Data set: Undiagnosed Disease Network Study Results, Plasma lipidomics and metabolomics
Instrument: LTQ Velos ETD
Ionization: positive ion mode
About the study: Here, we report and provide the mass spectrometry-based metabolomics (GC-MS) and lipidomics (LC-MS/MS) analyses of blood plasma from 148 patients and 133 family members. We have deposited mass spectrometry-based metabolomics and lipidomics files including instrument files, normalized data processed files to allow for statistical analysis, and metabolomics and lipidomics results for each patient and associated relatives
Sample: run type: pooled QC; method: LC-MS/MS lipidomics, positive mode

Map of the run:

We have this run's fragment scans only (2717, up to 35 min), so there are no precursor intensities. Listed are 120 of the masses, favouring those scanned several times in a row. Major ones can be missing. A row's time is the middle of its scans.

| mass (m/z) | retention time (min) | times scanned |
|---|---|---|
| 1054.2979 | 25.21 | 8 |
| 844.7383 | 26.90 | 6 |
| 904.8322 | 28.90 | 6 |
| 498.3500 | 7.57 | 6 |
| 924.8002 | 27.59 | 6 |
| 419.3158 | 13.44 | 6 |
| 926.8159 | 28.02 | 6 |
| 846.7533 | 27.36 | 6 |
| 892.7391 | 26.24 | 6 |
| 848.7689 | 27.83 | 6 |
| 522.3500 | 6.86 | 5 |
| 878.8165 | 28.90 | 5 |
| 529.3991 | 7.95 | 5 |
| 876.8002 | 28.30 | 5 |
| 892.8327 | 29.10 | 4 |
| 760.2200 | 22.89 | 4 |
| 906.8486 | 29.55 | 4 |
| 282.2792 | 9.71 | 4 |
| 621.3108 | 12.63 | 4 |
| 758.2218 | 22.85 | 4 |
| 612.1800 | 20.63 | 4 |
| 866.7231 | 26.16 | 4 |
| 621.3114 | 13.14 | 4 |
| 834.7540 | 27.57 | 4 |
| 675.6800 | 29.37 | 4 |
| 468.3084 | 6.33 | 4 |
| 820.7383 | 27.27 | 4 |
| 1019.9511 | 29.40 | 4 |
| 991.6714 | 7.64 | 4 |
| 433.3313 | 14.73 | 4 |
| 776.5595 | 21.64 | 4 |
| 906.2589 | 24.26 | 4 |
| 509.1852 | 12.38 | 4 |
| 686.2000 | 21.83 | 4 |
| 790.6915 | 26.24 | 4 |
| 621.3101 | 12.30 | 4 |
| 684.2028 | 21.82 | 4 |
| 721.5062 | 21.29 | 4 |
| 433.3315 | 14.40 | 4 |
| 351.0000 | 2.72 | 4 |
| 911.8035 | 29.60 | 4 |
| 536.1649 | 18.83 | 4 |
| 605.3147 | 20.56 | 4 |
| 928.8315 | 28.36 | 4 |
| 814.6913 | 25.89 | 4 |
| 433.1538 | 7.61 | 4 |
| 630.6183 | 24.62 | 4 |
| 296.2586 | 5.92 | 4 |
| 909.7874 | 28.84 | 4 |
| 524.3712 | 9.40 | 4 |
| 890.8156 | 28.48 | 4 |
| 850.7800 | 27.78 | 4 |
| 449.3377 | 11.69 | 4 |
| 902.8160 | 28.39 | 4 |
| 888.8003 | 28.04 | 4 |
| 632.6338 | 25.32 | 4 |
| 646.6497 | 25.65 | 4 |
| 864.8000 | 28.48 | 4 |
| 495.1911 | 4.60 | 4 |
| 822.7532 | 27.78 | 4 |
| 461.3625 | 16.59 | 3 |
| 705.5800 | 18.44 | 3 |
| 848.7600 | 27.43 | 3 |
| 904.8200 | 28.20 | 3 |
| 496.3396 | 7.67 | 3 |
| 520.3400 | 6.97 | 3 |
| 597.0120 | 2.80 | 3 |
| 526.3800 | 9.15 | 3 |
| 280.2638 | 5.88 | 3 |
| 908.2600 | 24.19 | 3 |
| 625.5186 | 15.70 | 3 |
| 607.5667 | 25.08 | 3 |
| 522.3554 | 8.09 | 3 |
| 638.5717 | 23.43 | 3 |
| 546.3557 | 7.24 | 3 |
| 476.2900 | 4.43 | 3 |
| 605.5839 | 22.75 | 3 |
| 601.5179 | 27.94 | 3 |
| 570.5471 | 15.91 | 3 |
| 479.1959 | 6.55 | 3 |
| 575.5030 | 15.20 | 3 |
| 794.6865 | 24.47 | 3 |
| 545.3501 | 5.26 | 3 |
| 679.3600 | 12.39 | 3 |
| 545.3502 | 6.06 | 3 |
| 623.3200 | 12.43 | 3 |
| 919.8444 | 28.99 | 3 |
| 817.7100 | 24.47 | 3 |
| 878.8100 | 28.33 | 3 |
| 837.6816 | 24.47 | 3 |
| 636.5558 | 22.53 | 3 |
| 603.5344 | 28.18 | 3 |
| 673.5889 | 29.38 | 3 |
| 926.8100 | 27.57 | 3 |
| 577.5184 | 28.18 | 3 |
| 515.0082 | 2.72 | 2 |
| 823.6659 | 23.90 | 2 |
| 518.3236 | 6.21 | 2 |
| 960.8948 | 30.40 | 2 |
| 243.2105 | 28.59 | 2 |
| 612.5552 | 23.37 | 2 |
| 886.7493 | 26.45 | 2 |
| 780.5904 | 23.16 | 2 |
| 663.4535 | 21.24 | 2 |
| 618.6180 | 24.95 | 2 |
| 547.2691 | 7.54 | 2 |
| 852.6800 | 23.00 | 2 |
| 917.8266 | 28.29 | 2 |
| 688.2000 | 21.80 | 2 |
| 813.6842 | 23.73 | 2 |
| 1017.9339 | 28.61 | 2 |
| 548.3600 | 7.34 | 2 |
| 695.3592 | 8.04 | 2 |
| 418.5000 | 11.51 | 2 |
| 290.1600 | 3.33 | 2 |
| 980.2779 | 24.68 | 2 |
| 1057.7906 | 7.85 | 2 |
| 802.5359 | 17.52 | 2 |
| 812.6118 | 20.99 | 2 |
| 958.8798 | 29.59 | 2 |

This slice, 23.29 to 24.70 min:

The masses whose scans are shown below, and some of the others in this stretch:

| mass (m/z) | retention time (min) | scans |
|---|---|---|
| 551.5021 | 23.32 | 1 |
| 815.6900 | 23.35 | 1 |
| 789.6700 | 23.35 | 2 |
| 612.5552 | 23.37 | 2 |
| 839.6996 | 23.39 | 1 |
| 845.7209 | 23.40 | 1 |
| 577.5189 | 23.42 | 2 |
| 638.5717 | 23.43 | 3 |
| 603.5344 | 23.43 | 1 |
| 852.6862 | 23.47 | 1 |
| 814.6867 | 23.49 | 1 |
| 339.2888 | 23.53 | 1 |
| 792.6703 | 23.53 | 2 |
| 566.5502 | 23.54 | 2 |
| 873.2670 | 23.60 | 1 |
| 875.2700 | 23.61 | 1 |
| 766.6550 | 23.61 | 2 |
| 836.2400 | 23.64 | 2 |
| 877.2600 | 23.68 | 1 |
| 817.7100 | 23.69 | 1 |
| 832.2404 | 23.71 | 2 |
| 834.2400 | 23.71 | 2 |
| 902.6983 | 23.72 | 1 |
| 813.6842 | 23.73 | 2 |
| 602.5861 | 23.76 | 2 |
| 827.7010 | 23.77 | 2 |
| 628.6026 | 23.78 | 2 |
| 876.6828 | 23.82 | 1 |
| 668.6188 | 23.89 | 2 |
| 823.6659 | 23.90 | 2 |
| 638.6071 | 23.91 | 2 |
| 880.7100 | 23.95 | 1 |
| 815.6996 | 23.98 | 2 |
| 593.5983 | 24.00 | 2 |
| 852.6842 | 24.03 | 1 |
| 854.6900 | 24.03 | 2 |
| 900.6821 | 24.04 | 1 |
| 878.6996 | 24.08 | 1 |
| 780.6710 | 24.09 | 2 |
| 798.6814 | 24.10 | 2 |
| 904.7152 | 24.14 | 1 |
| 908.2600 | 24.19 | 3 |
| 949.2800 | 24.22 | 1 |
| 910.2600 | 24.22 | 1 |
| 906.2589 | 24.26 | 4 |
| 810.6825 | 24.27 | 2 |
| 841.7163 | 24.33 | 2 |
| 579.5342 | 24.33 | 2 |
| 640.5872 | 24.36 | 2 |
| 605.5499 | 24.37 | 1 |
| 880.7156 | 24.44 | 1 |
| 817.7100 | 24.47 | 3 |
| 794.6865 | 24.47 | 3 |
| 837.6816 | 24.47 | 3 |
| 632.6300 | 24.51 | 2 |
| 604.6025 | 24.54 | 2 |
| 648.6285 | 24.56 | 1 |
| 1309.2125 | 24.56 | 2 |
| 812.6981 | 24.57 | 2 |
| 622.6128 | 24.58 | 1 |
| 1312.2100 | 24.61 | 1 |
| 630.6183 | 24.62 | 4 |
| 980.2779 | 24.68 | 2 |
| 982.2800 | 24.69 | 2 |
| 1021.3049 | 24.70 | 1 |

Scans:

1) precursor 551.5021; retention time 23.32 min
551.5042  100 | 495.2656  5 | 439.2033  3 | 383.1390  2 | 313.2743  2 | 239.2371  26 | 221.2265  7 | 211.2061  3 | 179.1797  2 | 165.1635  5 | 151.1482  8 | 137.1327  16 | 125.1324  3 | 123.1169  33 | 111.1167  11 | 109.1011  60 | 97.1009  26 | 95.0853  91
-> The ion is C35H67O4+. Estimated probability 1.00. Class: Glycerolipids.
Fragment ions: 95.0853 C7H11+; 97.1009 C7H13+; 109.1011 C8H13+; 111.1167 C8H15+; 123.1169 C9H15+; 137.1327 C10H17+; 151.1482 C11H19+; 165.1635 C12H21+; 221.2265 C16H29+; 239.2371 C16H31O+; 551.5042 precursor

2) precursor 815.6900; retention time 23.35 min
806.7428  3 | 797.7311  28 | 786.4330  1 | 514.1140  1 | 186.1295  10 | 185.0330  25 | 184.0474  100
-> Ion formula probably C47H94N2O6P+. The selected precursor is its M+2 isotope peak.

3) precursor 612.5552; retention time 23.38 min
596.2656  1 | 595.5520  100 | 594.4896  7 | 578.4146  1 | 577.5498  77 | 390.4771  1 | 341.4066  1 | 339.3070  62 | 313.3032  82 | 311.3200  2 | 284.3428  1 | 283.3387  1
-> The ion is C37H74NO5+. A better scan would help confirm this. Much of the strong signal is not assigned to this ion.

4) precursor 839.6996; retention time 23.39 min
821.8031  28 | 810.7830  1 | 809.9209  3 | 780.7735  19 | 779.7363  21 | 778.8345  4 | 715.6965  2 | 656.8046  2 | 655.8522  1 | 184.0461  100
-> Ion formula probably C49H96N2O6P+. A better scan would help confirm this.

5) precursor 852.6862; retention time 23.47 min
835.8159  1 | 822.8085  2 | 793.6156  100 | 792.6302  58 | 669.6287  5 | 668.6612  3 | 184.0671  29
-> Ion formula probably C50H95NO7P+. A better scan would help confirm this.

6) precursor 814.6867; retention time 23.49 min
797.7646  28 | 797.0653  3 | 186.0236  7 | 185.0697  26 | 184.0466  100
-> Ion formula probably C47H94N2O6P+. The selected precursor is its M+1 isotope peak.

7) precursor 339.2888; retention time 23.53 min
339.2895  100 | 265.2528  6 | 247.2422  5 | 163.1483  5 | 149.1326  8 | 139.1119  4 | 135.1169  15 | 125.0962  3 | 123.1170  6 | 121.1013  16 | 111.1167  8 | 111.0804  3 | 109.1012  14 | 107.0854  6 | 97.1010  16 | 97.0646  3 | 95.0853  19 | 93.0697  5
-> C21H39O3+; most likely C21H40O4 as [M+H-H2O]+. No structure assigned. Estimated probability 0.84.
Fragment ions: 93.0697 C7H9+; 95.0853 C7H11+; 97.0646 C6H9O+; 97.1010 C7H13+; 107.0854 C8H11+; 109.1012 C8H13+; 111.0804 C7H11O+; 111.1167 C8H15+; 121.1013 C9H13+; 123.1170 C9H15+; 125.0962 C8H13O+; 135.1169 C10H15+; 139.1119 C9H15O+; 149.1326 C11H17+; 163.1483 C12H19+; 247.2422 C18H31+ (loss of C3H8O3); 265.2528 C18H33O+ (loss of C3H6O2); 339.2895 precursor

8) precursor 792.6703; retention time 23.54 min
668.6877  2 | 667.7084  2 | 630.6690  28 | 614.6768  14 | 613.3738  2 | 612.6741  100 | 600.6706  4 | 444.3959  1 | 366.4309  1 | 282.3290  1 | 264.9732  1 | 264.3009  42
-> The ion is C48H90NO7+. A better scan would help confirm this.

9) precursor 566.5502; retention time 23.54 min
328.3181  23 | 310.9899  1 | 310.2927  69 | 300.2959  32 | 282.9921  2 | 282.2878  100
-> Ion formula probably C36H72NO3+. A better scan would help confirm this. Much of the strong signal is not assigned to this ion.

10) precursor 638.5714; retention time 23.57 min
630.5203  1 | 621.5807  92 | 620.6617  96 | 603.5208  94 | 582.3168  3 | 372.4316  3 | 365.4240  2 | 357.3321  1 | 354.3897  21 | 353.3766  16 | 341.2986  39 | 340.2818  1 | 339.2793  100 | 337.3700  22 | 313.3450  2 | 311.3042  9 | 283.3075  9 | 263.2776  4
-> Ion formula probably C39H76NO5+. A better scan would help confirm this.

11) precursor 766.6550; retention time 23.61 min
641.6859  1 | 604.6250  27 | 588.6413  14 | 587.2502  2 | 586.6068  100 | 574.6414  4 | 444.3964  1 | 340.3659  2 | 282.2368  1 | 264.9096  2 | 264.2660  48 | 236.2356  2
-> C46H88NO7+; most likely C46H89NO8 as [M+H-H2O]+. No structure assigned. A better scan would help confirm this. Estimated probability 0.92.

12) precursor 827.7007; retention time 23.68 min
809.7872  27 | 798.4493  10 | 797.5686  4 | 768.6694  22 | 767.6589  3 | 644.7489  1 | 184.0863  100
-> Tentatively the lipid SM 43:2;O2 (C48H95N2O6P, [M+H]+). A better scan would help confirm this. Estimated probability 0.68.

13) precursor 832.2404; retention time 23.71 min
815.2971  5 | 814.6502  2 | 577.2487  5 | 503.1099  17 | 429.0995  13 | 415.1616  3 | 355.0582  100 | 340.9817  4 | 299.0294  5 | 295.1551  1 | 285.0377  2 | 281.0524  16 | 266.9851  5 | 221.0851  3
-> Reads as siloxane background ion. A better scan would help confirm this. Estimated probability 0.93.

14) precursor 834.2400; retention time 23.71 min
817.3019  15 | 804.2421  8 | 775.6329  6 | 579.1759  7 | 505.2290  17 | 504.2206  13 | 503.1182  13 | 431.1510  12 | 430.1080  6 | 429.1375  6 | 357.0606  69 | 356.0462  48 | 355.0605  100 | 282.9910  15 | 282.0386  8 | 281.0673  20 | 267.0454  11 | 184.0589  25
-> Reads as siloxane background ion. A better scan would help confirm this. Estimated probability 0.93.

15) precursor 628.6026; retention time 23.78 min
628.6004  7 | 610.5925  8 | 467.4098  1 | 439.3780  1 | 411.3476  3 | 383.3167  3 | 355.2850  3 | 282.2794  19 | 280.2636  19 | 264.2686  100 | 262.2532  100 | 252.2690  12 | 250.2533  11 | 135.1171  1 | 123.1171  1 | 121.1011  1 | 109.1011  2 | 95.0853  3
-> Fragments are those of a ceramide. Mass fits Cer 42:3;O2, C42H79NO3, as [M+H-H2O]+. Only the total of carbons and double bonds is known.
Fragment ions: 250.2533 C17H32N+; 252.2690 C17H34N+; 262.2532 C18H32N+; 264.2686 C18H34N+; 280.2636 C18H34NO+; 282.2794 C18H36NO+; 610.5925 C42H76NO+ (loss of H2O); 628.6004 precursor

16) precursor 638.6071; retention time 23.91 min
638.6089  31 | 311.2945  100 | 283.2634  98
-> The ion is C40H80NO4+. Estimated probability 0.95.
Fragment ions: 283.2634 C18H35O2+; 311.2945 C20H39O2+; 638.6089 precursor

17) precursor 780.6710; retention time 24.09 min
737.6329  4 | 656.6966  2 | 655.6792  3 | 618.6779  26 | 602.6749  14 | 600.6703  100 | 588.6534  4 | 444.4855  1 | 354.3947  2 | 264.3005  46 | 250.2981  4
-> The ion is C47H90NO7+. A better scan would help confirm this.

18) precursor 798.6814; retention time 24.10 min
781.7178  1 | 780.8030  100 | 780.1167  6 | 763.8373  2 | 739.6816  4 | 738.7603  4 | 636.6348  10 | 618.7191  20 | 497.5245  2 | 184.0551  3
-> The ion is C47H92NO8+. A better scan would help confirm this. Much of the strong signal is not assigned to this ion.

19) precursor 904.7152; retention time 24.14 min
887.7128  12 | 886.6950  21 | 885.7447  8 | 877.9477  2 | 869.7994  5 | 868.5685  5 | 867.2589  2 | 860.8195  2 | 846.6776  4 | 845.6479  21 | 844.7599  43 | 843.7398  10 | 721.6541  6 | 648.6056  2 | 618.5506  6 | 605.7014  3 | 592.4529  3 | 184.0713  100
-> Ion formula probably C54H99NO7P+.

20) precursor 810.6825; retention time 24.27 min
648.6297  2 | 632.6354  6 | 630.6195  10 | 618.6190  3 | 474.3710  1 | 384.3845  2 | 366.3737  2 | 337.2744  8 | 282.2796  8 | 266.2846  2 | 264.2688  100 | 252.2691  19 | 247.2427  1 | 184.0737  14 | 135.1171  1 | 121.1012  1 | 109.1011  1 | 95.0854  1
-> Level 3: HexCer 18:1;O2/24:1 | C48H91NO8 | [M+H]+.
Fragment ions: 252.2691 C17H34N+; 264.2688 C18H34N+; 282.2796 C18H36NO+; 337.2744 C21H37O3+; 630.6195 C42H80NO2+; 632.6354 C42H82NO2+

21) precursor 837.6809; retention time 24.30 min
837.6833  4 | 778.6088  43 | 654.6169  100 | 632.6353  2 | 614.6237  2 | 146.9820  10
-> Likely the lipid SM 42:1;O2 (C47H95N2O6P, [M+Na]+). Estimated probability 0.83.
Fragment ions: 146.9820 C2H5NaO4P+; 778.6088 C44H86NNaO6P+ (loss of C3H9N); 837.6833 precursor

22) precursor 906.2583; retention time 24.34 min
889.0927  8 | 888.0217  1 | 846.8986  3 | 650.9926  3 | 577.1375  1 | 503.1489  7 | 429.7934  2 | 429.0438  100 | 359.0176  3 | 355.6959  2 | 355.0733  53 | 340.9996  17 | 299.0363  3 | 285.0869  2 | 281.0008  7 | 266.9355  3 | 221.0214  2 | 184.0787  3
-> Reads as siloxane background ion. A better scan would help confirm this. Estimated probability 0.93.

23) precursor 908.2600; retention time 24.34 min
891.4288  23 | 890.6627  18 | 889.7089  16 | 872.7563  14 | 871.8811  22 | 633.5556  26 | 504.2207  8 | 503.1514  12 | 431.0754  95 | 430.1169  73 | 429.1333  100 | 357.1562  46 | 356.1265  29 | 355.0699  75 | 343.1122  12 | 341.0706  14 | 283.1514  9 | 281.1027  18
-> Reads as siloxane background ion. A better scan would help confirm this. Estimated probability 0.93.

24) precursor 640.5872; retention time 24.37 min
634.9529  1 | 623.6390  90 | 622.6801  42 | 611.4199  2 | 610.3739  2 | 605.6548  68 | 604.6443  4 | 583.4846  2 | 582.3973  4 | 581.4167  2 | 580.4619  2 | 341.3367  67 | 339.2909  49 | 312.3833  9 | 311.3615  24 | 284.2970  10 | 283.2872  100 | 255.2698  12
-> Ion formula probably C39H78NO5+.

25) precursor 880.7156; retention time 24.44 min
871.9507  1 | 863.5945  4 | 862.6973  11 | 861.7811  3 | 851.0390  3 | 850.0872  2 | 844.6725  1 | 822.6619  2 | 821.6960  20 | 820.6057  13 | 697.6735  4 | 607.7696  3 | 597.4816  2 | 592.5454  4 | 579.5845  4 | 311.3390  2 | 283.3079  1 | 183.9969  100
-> Ion formula probably C52H99NO7P+. A better scan would help confirm this.

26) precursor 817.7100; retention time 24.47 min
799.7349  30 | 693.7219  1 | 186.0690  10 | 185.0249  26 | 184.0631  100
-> Ion formula probably C47H96N2O6P+. The selected precursor is its M+2 isotope peak.

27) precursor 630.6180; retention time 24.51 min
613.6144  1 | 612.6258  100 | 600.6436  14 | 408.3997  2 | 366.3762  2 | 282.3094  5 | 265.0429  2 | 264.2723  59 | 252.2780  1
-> Reads as inorganic or metal-containing ion. A better scan would help confirm this. Estimated probability 0.78.

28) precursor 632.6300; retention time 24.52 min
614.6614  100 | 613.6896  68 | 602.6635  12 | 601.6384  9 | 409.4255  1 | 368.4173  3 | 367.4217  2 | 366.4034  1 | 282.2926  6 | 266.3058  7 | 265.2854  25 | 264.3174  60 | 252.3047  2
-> Reads as inorganic or metal-containing ion. A better scan would help confirm this. Estimated probability 0.78.

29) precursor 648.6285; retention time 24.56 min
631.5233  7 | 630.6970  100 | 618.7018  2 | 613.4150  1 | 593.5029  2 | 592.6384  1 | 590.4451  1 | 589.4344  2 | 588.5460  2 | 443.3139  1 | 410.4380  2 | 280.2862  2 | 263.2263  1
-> The ion is C42H82NO3+. A better scan would help confirm this. Much of the strong signal is not assigned to this ion.

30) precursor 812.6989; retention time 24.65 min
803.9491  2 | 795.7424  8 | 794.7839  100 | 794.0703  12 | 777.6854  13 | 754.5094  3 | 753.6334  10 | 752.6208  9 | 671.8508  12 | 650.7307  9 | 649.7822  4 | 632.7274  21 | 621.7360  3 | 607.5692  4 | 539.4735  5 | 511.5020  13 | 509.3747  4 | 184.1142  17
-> Ion formula probably C48H94NO8+. A better scan would help confirm this. Much of the strong signal is not assigned to this ion.

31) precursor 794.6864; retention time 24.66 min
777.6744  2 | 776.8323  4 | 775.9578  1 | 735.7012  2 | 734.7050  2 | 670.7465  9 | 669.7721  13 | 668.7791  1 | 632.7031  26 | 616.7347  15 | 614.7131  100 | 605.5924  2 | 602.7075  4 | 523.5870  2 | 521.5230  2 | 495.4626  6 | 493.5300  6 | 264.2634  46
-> The ion is C48H92NO7+. A better scan would help confirm this. Much of the strong signal is not assigned to this ion.

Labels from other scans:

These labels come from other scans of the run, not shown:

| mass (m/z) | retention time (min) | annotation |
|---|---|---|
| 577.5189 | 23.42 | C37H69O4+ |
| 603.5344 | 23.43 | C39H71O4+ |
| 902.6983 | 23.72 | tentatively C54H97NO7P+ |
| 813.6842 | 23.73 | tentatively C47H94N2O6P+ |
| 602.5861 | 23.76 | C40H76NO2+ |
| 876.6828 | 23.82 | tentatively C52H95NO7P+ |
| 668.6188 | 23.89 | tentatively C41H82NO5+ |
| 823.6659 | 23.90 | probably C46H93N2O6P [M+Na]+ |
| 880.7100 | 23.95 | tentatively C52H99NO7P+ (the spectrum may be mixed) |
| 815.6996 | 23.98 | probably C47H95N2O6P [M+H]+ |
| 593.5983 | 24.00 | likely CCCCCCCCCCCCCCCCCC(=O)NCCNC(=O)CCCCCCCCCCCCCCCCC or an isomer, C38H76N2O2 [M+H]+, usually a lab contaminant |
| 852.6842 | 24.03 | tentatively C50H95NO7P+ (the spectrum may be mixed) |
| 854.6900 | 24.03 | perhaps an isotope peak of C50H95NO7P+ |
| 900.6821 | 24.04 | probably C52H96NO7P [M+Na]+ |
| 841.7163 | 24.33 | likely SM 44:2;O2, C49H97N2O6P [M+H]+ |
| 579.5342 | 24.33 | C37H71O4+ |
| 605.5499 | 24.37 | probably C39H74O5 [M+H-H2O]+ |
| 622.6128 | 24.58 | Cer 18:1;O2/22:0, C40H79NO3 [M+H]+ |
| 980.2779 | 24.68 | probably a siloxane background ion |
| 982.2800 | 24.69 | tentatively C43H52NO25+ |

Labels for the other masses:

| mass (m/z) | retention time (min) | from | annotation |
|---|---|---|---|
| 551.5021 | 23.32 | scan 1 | C35H67O4+ |
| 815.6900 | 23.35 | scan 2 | perhaps an isotope peak of C47H94N2O6P+ |
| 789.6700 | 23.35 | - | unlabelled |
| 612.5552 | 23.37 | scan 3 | probably C37H74NO5+ (the spectrum may be mixed) |
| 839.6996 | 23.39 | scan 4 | tentatively C49H96N2O6P+ |
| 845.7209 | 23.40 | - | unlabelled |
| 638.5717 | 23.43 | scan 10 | tentatively C39H76NO5+ |
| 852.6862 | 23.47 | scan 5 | tentatively C50H95NO7P+ |
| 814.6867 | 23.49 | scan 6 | perhaps an isotope peak of C47H94N2O6P+ |
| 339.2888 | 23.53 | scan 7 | probably C21H40O4 [M+H-H2O]+ |
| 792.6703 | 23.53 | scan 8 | probably C48H90NO7+ |
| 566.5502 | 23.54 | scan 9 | tentatively C36H72NO3+ (the spectrum may be mixed) |
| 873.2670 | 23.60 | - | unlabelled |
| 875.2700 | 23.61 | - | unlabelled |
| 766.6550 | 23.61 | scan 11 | probably C46H89NO8 [M+H-H2O]+ |
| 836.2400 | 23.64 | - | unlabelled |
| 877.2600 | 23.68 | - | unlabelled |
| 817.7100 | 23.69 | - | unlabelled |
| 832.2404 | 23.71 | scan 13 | probably a siloxane background ion |
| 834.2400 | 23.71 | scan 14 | probably a siloxane background ion |
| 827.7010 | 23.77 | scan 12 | tentatively SM 43:2;O2, C48H95N2O6P [M+H]+ |
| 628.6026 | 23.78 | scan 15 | Cer 42:3;O2, C42H79NO3 [M+H-H2O]+ |
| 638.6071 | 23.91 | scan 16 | C40H80NO4+ |
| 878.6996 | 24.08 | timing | probably [M+H]+ of the molecule that gives 900.6821 (C52H96NO7P) |
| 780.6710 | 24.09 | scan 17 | probably C47H90NO7+ |
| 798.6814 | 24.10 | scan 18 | probably C47H92NO8+ (the spectrum may be mixed) |
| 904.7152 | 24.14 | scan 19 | tentatively C54H99NO7P+ |
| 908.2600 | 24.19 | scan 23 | probably a siloxane background ion |
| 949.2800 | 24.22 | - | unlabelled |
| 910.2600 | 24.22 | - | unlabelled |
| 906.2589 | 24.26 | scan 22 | probably a siloxane background ion |
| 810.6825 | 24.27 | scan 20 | HexCer 18:1;O2/24:1, C48H91NO8 [M+H]+ |
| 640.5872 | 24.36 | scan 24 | tentatively C39H78NO5+ |
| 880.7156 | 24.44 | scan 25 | tentatively C52H99NO7P+ |
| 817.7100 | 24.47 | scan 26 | perhaps an isotope peak of C47H96N2O6P+ |
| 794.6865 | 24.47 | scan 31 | probably C48H92NO7+ (the spectrum may be mixed) |
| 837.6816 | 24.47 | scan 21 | likely SM 42:1;O2, C47H95N2O6P [M+Na]+ |
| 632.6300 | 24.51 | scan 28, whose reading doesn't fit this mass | unlabelled |
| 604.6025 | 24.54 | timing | probably [M+H-H2O]+ of the molecule that gives 622.6128 (Cer 18:1;O2/22:0) |
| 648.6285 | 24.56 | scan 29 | probably C42H82NO3+ (the spectrum may be mixed) |
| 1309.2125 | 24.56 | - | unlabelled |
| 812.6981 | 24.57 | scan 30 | tentatively C48H94NO8+ (the spectrum may be mixed) |
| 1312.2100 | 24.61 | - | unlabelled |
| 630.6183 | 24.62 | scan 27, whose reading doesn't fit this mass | unlabelled |
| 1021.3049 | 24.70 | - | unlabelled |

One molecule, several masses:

- At 24.04 min, 2 masses probably come from one molecule, C52H96NO7P: 900.6821 [M+Na]+ and 878.6996 [M+H]+.
- At 24.58 min, 2 masses probably come from one molecule, Cer 18:1;O2/22:0 (C40H79NO3): 622.6128 [M+H]+ and 604.6025 [M+H-H2O]+.